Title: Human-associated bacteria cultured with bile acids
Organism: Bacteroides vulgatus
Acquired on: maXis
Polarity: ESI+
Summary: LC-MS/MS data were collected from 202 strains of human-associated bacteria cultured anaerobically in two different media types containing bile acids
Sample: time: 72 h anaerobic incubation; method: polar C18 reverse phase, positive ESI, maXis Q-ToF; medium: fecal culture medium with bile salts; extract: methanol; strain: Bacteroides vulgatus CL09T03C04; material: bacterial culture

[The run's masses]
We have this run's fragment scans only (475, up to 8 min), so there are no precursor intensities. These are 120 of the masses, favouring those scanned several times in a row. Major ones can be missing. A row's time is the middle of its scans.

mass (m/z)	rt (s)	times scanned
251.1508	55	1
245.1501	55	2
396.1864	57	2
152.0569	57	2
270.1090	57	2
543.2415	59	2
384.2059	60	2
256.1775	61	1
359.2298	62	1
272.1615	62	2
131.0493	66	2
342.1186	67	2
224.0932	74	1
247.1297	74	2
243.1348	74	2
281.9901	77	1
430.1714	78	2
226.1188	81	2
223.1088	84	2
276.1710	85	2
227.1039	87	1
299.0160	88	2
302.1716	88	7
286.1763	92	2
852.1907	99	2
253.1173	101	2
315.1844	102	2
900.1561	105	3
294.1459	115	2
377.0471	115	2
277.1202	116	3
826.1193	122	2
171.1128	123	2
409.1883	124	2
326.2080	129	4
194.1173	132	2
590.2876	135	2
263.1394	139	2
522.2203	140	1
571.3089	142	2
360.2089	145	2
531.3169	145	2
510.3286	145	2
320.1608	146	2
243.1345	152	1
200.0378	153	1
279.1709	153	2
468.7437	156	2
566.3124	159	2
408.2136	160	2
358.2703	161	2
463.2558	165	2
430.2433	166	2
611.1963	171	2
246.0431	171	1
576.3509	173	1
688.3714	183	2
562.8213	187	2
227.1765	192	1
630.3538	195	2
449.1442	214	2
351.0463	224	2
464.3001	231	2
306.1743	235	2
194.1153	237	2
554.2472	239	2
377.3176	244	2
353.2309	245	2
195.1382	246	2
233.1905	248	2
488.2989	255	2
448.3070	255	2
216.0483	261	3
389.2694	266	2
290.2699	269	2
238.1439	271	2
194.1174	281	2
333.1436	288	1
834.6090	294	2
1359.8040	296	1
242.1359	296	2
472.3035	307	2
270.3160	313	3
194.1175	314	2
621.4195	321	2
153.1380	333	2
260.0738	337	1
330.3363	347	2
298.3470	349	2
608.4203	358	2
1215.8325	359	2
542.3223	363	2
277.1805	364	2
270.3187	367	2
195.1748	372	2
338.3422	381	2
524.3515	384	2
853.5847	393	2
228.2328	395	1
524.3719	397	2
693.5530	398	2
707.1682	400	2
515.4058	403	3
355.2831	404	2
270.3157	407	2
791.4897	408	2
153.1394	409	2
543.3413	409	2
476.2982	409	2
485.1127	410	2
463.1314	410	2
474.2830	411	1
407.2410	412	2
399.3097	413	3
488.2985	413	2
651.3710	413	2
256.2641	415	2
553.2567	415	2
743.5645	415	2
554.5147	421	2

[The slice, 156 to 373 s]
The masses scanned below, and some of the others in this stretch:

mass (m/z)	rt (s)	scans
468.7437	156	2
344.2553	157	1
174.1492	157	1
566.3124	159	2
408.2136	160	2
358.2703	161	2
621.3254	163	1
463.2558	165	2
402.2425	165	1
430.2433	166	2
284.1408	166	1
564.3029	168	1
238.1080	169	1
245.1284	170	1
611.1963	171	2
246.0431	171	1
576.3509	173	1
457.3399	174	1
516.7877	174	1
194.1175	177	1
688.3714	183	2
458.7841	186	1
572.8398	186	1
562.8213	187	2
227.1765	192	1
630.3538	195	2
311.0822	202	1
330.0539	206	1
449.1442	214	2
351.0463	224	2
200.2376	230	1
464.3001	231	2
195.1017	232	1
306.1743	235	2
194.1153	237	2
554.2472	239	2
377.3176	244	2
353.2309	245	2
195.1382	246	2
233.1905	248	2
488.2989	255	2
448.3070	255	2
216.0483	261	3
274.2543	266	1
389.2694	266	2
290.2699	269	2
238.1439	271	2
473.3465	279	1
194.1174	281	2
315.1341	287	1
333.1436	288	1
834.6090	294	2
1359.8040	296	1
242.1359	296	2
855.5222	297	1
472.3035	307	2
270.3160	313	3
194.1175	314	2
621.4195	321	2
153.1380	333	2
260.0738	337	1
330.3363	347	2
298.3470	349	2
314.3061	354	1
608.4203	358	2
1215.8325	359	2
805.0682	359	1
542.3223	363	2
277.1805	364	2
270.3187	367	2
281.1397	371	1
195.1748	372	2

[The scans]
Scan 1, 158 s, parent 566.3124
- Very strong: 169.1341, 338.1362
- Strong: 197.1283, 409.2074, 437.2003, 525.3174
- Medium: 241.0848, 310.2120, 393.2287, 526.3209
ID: By mass alone: 169.1341 C9H17N2O+.

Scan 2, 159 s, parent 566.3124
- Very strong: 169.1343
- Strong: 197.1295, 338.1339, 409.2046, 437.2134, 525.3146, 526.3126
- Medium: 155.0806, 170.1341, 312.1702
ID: Tentative composition C34H40N5O3+. Estimated probability 0.56.
Peaks:
155.0806 = C7H11N2O2+
169.1343 = C9H17N2O+
197.1295 = C10H17N2O2+
312.1702 = C18H22N3O2+

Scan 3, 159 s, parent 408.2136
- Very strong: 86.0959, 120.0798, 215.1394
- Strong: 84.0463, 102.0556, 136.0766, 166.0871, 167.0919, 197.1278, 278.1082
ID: [M+H]+ of C20H29N3O6; a weak lead is Glu-Ile-Phe, CCC(C)C(NC(=O)C(N)CCC(=O)O)C(=O)NC(Cc1ccccc1)C(=O)O or something close to it. Estimated probability 0.52. Class: Polypeptides.
Peaks:
86.0959 = C5H12N+
102.0556 = C4H8NO2+
120.0798 = C8H10N+
136.0766 = C8H10NO+
166.0871 = C9H12NO2+
197.1278 = C10H17N2O2+
215.1394 = C10H19N2O3+

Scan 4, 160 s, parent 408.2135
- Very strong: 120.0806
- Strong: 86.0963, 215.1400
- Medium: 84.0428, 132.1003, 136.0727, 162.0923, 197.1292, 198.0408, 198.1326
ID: Tentative composition C20H30N3O6+. Estimated probability 0.55.
Ranked candidates for C20H29N3O6 [M+H]+:
Phe-Glu-Ile, CCC(C)C(NC(=O)C(CCC(=O)O)NC(=O)C(N)Cc1ccccc1)C(=O)O (0.08)
Phe-Leu-Glu, CC(C)CC(NC(=O)C(N)Cc1ccccc1)C(=O)NC(CCC(=O)O)C(=O)O (0.07)
Glu-Ile-Phe, CCC(C)C(NC(=O)C(N)CCC(=O)O)C(=O)NC(Cc1ccccc1)C(=O)O (0.05)
Phe-Glu-Leu, CC(C)CC(NC(=O)C(CCC(=O)O)NC(=O)C(N)Cc1ccccc1)C(=O)O (0.04)
Glu-Phe-Leu, CC(C)CC(NC(=O)C(Cc1ccccc1)NC(=O)C(N)CCC(=O)O)C(=O)O (0.04)
not listed (0.72)
Peaks:
86.0963 = C5H12N+
120.0806 = C8H10N+
162.0923 = C10H12NO+
197.1292 = C10H17N2O2+
198.0408 = C8H8NO5+
215.1400 = C10H19N2O3+

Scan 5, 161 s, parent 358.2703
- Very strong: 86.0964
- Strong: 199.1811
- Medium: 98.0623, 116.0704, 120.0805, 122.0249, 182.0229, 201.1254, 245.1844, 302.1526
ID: Tentative composition C18H36N3O4+. Estimated probability 0.69.
Ranked candidates for C18H35N3O4 [M+H]+:
Leu-leu-leu, CC(C)CC(N)C(=O)NC(CC(C)C)C(=O)NC(CC(C)C)C(=O)O (0.21)
Ile-Ile-Ile, CCC(C)C(N)C(=O)NC(C(=O)NC(C(=O)O)C(C)CC)C(C)CC (0.13)
Ile-Leu-Leu, CCC(C)C(N)C(=O)NC(CC(C)C)C(=O)NC(CC(C)C)C(=O)O (0.06)
Leu-Ile-Leu, CCC(C)C(NC(=O)C(N)CC(C)C)C(=O)NC(CC(C)C)C(=O)O (0.06)
Leu-Ile-Ile, CCC(C)C(NC(=O)C(NC(=O)C(N)CC(C)C)C(C)CC)C(=O)O (0.04)
not listed (0.50)
Peaks:
86.0964 = C5H12N+
116.0704 = C5H10NO2+
120.0805 = C8H10N+
199.1811 = C11H23N2O+

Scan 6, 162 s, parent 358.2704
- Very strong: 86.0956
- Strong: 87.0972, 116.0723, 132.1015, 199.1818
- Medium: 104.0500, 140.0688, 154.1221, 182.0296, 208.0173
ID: Ion C18H36N3O4+, likely [M+H]+ of C18H35N3O4; structure open. A better scan would help confirm this. Estimated probability 0.73.
Ranked candidates for C18H35N3O4 [M+H]+:
Leu-leu-leu, CC(C)CC(N)C(=O)NC(CC(C)C)C(=O)NC(CC(C)C)C(=O)O (0.28)
Ile-Ile-Ile, CCC(C)C(N)C(=O)NC(C(=O)NC(C(=O)O)C(C)CC)C(C)CC (0.11)
Leu-Ile-Ile, CCC(C)C(NC(=O)C(NC(=O)C(N)CC(C)C)C(C)CC)C(=O)O (0.06)
Leu-Leu-Ile, CCC(C)C(NC(=O)C(CC(C)C)NC(=O)C(N)CC(C)C)C(=O)O (0.05)
Leu-Ile-Leu, CCC(C)C(NC(=O)C(N)CC(C)C)C(=O)NC(CC(C)C)C(=O)O (0.03)
not listed (0.47)
Peaks:
86.0956 = C5H12N+
104.0500 = C7H6N+
132.1015 = C6H14NO2+
154.1221 = C9H16NO+

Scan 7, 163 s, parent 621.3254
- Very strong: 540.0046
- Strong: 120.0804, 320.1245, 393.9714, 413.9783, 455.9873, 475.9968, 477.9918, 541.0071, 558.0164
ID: Ion C29H45N6O9+, likely [M+H]+ of C29H44N6O9; structure open. Much of the strong signal is not assigned to this ion.

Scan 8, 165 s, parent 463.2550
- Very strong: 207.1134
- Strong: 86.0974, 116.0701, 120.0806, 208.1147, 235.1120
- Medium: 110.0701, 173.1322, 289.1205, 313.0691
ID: Tentative composition C23H35N4O6+. Estimated probability 0.81.
Peaks:
116.0701 = C5H10NO2+
120.0806 = C8H10N+
173.1322 = C13H17+
207.1134 = C11H15N2O2+
235.1120 = C17H15O+
289.1205 = C20H17O2+

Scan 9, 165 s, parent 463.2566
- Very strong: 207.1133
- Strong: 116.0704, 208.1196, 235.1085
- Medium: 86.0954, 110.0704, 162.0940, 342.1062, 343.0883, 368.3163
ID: Ion C23H35N4O6+, likely [M+H]+ of C23H34N4O6; structure open. A better scan would help confirm this. Estimated probability 0.92.
Ranked candidates for C23H34N4O6 [M+H]+:
CCC(C)C(NC(=O)C(Cc1ccccc1)NC(=O)C(N)CO)C(=O)N1CCCC1C(=O)O (in silico) (0.07)
CC(C)CC(NC(=O)C(Cc1ccccc1)NC(=O)C(N)CO)C(=O)N1CCCC1C(=O)O (in silico) (0.04)
not listed (0.89)
Peaks:
110.0704 = C5H8N3+
116.0704 = C5H10NO2+
207.1133 = C11H15N2O2+
235.1085 = C12H15N2O3+

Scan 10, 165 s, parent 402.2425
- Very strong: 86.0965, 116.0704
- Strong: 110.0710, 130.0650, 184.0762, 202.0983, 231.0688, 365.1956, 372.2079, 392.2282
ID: Tentative composition C19H36N3O4S+. A better scan would help confirm this. Estimated probability 0.70.
Ranked candidates for C19H35N3O4S [M+H]+:
N-Acetylleucyl-leucyl-methioninal, CSCCC(C=O)NC(=O)C(CC(C)C)NC(=O)C(CC(C)C)NC(C)=O (0.29)
not listed (0.71)
Peaks:
86.0965 = C5H12N+
110.0710 = C5H8N3+
116.0704 = C5H10NO2+
130.0650 = C9H8N+
184.0762 = C12H10NO+
202.0983 = C11H12N3O+
231.0688 = C10H15O4S+
372.2079 = C18H32N2O4S+•

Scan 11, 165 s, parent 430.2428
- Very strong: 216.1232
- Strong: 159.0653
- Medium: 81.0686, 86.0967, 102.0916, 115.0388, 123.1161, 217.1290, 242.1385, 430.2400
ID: [M+H]+ of C21H35NO8, probably COC(=O)CCC(=O)OCCN1C(C)(C)CC(OC(=O)CCC(=O)OC)CC1(C)C. Estimated probability 0.74.
Ranked candidates for C21H35NO8 [M+H]+:
COC(=O)CCC(=O)OCCN1C(C)(C)CC(OC(=O)CCC(=O)OC)CC1(C)C (0.74)
not listed (0.26)
Peaks:
86.0967 = C5H12N+
102.0916 = C5H12NO+
115.0388 = C5H7O3+
123.1161 = C9H15+
159.0653 = C7H11O4+
216.1232 = C10H18NO4+
242.1385 = C12H20NO4+
430.2400 = C21H36NO8+ precursor

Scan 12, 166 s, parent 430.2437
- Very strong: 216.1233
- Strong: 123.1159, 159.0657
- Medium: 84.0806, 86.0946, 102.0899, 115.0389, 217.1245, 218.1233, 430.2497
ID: [M+H]+ of C21H35NO8, probably COC(=O)CCC(=O)OCCN1C(C)(C)CC(OC(=O)CCC(=O)OC)CC1(C)C. Estimated probability 0.73.
Ranked candidates for C21H35NO8 [M+H]+:
COC(=O)CCC(=O)OCCN1C(C)(C)CC(OC(=O)CCC(=O)OC)CC1(C)C (0.73)
not listed (0.27)
Peaks:
84.0806 = C5H10N+ tetrahydropyridinium (piperidine type)
115.0389 = C5H7O3+
123.1159 = C9H15+
159.0657 = C7H11O4+
216.1233 = C10H18NO4+

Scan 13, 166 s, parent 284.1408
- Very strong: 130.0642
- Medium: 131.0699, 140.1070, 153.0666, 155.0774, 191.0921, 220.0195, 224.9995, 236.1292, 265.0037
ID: Ion C16H18N3O2+, likely [M+H]+ of C16H17N3O2; structure open. Estimated probability 0.83. Class: Indoles and derivatives.
Peaks:
130.0642 = C9H8N+
140.1070 = C8H14NO+
153.0666 = C7H9N2O2+

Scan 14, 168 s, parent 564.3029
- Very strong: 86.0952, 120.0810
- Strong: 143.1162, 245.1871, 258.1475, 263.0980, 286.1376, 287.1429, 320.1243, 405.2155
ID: Tentative composition C27H42N5O8+. Estimated probability 0.81.
Peaks:
120.0810 = C8H10N+
245.1871 = C12H25N2O3+
263.0980 = C8H15N4O6+
287.1429 = C21H19O+
320.1243 = C15H18N3O5+

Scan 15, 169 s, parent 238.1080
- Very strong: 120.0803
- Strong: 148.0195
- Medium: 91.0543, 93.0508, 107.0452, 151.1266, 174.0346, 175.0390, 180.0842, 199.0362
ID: Tentative composition C12H16NO4+. Estimated probability 0.74.
Peaks:
91.0543 = C7H7+
120.0803 = C8H10N+
175.0390 = C10H7O3+

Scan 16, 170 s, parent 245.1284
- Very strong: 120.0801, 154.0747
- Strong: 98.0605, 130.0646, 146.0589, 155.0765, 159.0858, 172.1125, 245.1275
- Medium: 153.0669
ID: Ion formula C14H17N2O2+; adduct and structure open. A better scan would help confirm this.

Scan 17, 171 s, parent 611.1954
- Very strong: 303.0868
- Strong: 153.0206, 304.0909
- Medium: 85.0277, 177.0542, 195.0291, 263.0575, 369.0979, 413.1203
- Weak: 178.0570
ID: [M+H]+ of C28H34O15; a weak lead is Hesperidin, COc1ccc(C2CC(=O)c3c(O)cc(OC4OC(COC5OC(C)C(O)C(O)C5O)C(O)C(O)C4O)cc3O2)cc1O or something close to it. Estimated probability 0.51. Class: Flavonoids.
Peaks:
85.0277 = C4H5O2+
177.0542 = C10H9O3+
195.0291 = C9H7O5+
303.0868 = C16H15O6+
369.0979 = C20H17O7+

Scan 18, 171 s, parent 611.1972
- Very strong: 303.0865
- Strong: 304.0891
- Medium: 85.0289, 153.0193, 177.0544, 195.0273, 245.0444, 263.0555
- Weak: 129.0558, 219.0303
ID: [M+H]+ of C28H34O15; a weak lead is Hesperidin, COc1ccc(C2CC(=O)c3c(O)cc(OC4OC(COC5OC(C)C(O)C(O)C5O)C(O)C(O)C4O)cc3O2)cc1O or something close to it. Estimated probability 0.52. Class: Flavonoids.
Peaks:
85.0289 = C4H5O2+
177.0544 = C10H9O3+
245.0444 = C13H9O5+
263.0555 = C13H11O6+
303.0865 = C16H15O6+

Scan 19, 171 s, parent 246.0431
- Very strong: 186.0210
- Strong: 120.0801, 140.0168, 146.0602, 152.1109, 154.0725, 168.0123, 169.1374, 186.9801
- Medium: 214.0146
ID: Tentative composition C9H12NO5S+. Estimated probability 0.57.
Peaks:
120.0801 = C8H10N+
140.0168 = C6H6NOS+
146.0602 = C9H8NO+
168.0123 = C7H6NO2S+ (C2H6O3 lost)
186.0210 = C7H8NO3S+ (C2H4O2 lost)

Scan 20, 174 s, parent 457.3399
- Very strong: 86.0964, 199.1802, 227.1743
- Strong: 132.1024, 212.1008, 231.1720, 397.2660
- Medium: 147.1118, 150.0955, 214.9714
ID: Ion C23H45N4O5+, likely [M+H]+ of C23H44N4O5; structure open. A better scan would help confirm this. Estimated probability 0.80.
Peaks:
86.0964 = C5H12N+
132.1024 = C6H14NO2+
147.1118 = C6H15N2O2+
199.1802 = C11H23N2O+
227.1743 = C12H23N2O2+
231.1720 = C14H21N3+•

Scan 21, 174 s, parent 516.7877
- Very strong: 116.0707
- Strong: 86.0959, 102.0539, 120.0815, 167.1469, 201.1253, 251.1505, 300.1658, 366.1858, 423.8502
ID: By mass alone: 120.0815 C8H10N+, 116.0707 C5H10NO2+, 86.0959 C5H12N+. Often a marker: 120.0815 (phenylalanine immonium), 86.0959 (leucine or isoleucine immonium); isomers are possible.

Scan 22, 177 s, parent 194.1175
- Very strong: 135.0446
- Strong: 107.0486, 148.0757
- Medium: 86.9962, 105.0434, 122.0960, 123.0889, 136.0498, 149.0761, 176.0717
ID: Ion C11H16NO2+, likely [M+H]+ of C11H15NO2; structure open. Estimated probability 0.93.
Peaks:
107.0486 = C7H7O+ (C4H9NO lost)
122.0960 = C8H12N+ (C3H4O2 lost)
135.0446 = C8H7O2+ (C3H9N lost)
148.0757 = C9H10NO+ (C2H6O lost)

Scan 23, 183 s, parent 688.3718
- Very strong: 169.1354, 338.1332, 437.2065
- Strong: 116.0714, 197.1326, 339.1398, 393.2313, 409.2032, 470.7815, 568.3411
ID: By mass alone: 116.0714 C5H10NO2+.

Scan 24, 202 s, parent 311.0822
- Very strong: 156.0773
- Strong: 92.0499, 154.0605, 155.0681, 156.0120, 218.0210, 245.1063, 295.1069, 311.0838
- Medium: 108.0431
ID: Level 3: C12H14N4O4S | [M+H]+ | Sulfadimethoxine or isomer | COc1cc(NS(=O)(=O)c2ccc(N)cc2)nc(OC)n1 Alternative with the same formula: Sulfadoxine (COc1ncnc(NS(=O)(=O)c2ccc(N)cc2)c1OC). (Benzenoids / Benzene and substituted derivatives).
Peaks:
92.0499 = C6H6N+
108.0431 = C4H4N4+•
154.0605 = C6H8N3O2+
155.0681 = C6H9N3O2+•
156.0120 = C6H6NO2S+
156.0773 = C6H10N3O2+
311.0838 = C12H15N4O4S+ precursor

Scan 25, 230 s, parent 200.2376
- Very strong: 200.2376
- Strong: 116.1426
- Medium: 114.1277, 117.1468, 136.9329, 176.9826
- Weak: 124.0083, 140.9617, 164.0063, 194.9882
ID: Ion formula C13H30N+; adduct and structure open. Estimated probability 0.95. Class: Organonitrogen compounds.
Peaks:
114.1277 = C7H16N+ (C6H14 lost)
116.1426 = C7H18N+ (C6H12 lost)
200.2376 = C13H30N+ precursor

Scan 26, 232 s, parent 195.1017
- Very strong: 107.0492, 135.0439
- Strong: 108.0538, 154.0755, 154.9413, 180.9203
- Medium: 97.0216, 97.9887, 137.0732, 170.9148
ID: Ion formula C11H15O3+; adduct and structure open. Estimated probability 0.92.
Peaks:
107.0492 = C7H7O+ (C4H8O2 lost)
135.0439 = C8H7O2+ (C3H8O lost)

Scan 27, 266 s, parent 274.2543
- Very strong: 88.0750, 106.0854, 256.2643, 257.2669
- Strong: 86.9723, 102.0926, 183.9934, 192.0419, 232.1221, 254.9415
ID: Unknown.

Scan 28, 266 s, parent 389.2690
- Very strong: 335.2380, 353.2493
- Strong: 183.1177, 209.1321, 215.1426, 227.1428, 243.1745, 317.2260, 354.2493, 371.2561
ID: Ion formula C24H37O4+; adduct and structure open. Estimated probability 1.00. Class: Steroids and steroid derivatives.
Peaks:
183.1177 = C14H15+
209.1321 = C16H17+
215.1426 = C15H19O+
227.1428 = C16H19O+
243.1745 = C17H23O+
317.2260 = C24H29+
335.2380 = C24H31O+ (3 H2O lost)
353.2493 = C24H33O2+ (2 H2O lost)
371.2561 = C24H35O3+ (H2O lost)

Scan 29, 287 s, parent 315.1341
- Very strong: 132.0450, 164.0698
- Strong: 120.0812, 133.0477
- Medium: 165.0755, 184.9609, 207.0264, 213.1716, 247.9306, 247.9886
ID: Ion C17H19N2O4+, likely [M+H]+ of C17H18N2O4; structure open. Estimated probability 0.98.
Peaks:
120.0812 = C8H10N+
132.0450 = C8H6NO+
164.0698 = C9H10NO2+

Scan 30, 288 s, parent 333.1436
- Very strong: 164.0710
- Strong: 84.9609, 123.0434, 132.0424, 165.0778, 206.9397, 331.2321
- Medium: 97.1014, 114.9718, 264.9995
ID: By mass alone: 97.1014 C7H13+. Candidate ion formulas, none certain: C17H21N2O5+ 0.14.

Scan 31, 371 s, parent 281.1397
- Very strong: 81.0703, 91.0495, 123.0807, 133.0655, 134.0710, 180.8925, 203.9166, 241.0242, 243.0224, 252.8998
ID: Tentative composition C15H21O5+. This spectrum alone may not be enough to confirm it. Much of the strong signal is not assigned to this ion.

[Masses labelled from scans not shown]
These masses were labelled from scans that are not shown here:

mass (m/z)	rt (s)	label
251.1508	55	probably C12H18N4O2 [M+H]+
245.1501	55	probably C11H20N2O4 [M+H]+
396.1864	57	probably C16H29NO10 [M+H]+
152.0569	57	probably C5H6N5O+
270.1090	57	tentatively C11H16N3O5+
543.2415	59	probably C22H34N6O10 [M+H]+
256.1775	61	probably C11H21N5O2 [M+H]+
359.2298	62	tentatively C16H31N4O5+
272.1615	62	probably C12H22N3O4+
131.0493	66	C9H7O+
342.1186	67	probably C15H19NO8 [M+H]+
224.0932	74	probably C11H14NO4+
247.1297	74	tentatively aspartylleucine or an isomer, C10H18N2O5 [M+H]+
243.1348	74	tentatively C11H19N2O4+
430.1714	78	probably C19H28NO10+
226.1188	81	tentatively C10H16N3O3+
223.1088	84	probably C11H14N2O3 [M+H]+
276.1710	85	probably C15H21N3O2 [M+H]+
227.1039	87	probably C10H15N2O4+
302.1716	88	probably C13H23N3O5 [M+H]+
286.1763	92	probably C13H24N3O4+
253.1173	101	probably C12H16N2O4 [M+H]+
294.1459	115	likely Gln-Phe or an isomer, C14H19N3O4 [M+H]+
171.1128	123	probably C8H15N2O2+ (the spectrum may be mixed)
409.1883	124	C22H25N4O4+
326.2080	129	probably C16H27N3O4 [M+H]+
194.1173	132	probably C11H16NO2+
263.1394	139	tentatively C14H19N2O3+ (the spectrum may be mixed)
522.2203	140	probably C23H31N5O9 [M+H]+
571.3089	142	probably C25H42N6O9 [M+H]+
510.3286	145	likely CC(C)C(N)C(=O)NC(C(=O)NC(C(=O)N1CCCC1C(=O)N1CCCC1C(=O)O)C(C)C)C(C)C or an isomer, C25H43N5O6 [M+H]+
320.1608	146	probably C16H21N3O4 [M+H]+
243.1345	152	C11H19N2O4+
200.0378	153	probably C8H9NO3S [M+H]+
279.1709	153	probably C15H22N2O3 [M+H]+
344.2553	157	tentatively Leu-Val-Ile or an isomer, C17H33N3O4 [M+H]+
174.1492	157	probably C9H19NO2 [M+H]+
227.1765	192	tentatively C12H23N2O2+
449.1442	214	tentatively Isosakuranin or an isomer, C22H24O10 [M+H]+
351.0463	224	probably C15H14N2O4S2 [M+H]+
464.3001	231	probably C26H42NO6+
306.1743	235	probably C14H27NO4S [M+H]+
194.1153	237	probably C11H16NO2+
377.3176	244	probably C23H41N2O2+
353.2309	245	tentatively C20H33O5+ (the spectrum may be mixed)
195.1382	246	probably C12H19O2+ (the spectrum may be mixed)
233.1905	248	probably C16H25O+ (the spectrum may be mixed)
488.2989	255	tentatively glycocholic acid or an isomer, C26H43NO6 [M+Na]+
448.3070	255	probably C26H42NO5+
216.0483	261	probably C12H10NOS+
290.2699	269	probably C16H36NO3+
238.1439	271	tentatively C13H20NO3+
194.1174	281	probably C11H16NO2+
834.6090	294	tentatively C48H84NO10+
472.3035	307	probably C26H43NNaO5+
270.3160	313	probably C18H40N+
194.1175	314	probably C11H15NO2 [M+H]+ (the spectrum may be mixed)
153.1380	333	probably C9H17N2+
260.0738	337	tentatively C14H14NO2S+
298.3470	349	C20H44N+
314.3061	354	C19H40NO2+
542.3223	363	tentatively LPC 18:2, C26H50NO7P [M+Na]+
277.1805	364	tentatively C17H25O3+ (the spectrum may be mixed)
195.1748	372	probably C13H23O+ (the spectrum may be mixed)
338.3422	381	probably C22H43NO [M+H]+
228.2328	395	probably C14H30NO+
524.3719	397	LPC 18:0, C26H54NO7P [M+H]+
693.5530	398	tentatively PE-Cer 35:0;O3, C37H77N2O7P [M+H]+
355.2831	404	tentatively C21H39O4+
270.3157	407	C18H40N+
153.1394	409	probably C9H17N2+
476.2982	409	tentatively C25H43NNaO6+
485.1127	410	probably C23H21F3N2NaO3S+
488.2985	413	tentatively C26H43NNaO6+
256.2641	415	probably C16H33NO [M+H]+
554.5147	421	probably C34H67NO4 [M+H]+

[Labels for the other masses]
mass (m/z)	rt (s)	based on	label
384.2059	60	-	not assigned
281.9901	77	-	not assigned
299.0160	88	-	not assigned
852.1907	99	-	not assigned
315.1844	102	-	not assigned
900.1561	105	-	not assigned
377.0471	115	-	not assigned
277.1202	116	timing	probably [M+H-NH3]+ of the molecule that gives 294.1459 (likely Gln-Phe or an isomer)
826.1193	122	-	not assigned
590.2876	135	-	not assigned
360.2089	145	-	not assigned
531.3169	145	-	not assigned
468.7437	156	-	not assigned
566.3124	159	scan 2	tentatively C34H40N5O3+
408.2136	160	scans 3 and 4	tentatively Glu-Ile-Phe or an isomer, C20H29N3O6 [M+H]+
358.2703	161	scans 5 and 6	probably C18H35N3O4 [M+H]+
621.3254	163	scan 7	probably C29H44N6O9 [M+H]+ (the spectrum may be mixed)
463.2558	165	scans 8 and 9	probably C23H34N4O6 [M+H]+
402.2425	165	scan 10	tentatively C19H36N3O4S+
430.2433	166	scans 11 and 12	likely COC(=O)CCC(=O)OCCN1C(C)(C)CC(OC(=O)CCC(=O)OC)CC1(C)C, C21H35NO8 [M+H]+, usually a lab contaminant
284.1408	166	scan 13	probably C16H17N3O2 [M+H]+
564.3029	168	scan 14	tentatively C27H42N5O8+
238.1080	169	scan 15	tentatively C12H16NO4+
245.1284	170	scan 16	probably C14H17N2O2+
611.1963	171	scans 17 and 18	tentatively Hesperidin or an isomer, C28H34O15 [M+H]+
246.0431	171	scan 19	tentatively C9H12NO5S+
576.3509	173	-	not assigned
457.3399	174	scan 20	probably C23H44N4O5 [M+H]+
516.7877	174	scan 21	not assigned
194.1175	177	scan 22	probably C11H15NO2 [M+H]+
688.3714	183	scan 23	not assigned
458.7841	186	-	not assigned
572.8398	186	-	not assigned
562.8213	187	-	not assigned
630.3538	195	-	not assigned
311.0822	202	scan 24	tentatively Sulfadimethoxine or an isomer, C12H14N4O4S [M+H]+, often an added standard
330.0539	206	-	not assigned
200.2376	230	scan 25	C13H30N+
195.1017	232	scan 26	C11H15O3+
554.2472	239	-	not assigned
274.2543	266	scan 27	not assigned
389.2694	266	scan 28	C24H37O4+
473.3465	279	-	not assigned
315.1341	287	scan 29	probably C17H18N2O4 [M+H]+
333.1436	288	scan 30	not assigned
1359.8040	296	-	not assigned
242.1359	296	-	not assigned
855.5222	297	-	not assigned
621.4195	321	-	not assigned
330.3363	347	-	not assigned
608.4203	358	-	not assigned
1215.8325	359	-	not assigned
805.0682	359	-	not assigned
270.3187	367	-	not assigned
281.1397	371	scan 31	tentatively C15H21O5+ (the spectrum may be mixed)
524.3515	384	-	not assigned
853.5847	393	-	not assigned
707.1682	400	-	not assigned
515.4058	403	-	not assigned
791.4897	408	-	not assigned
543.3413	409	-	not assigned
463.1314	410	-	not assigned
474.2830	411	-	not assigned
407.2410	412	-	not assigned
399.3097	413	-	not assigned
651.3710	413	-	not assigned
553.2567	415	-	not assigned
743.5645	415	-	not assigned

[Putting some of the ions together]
- At 115 s, 2 masses probably come from one molecule, likely Gln-Phe or an isomer (C14H19N3O4): 294.1459 [M+H]+ and 277.1202 [M+H-NH3]+.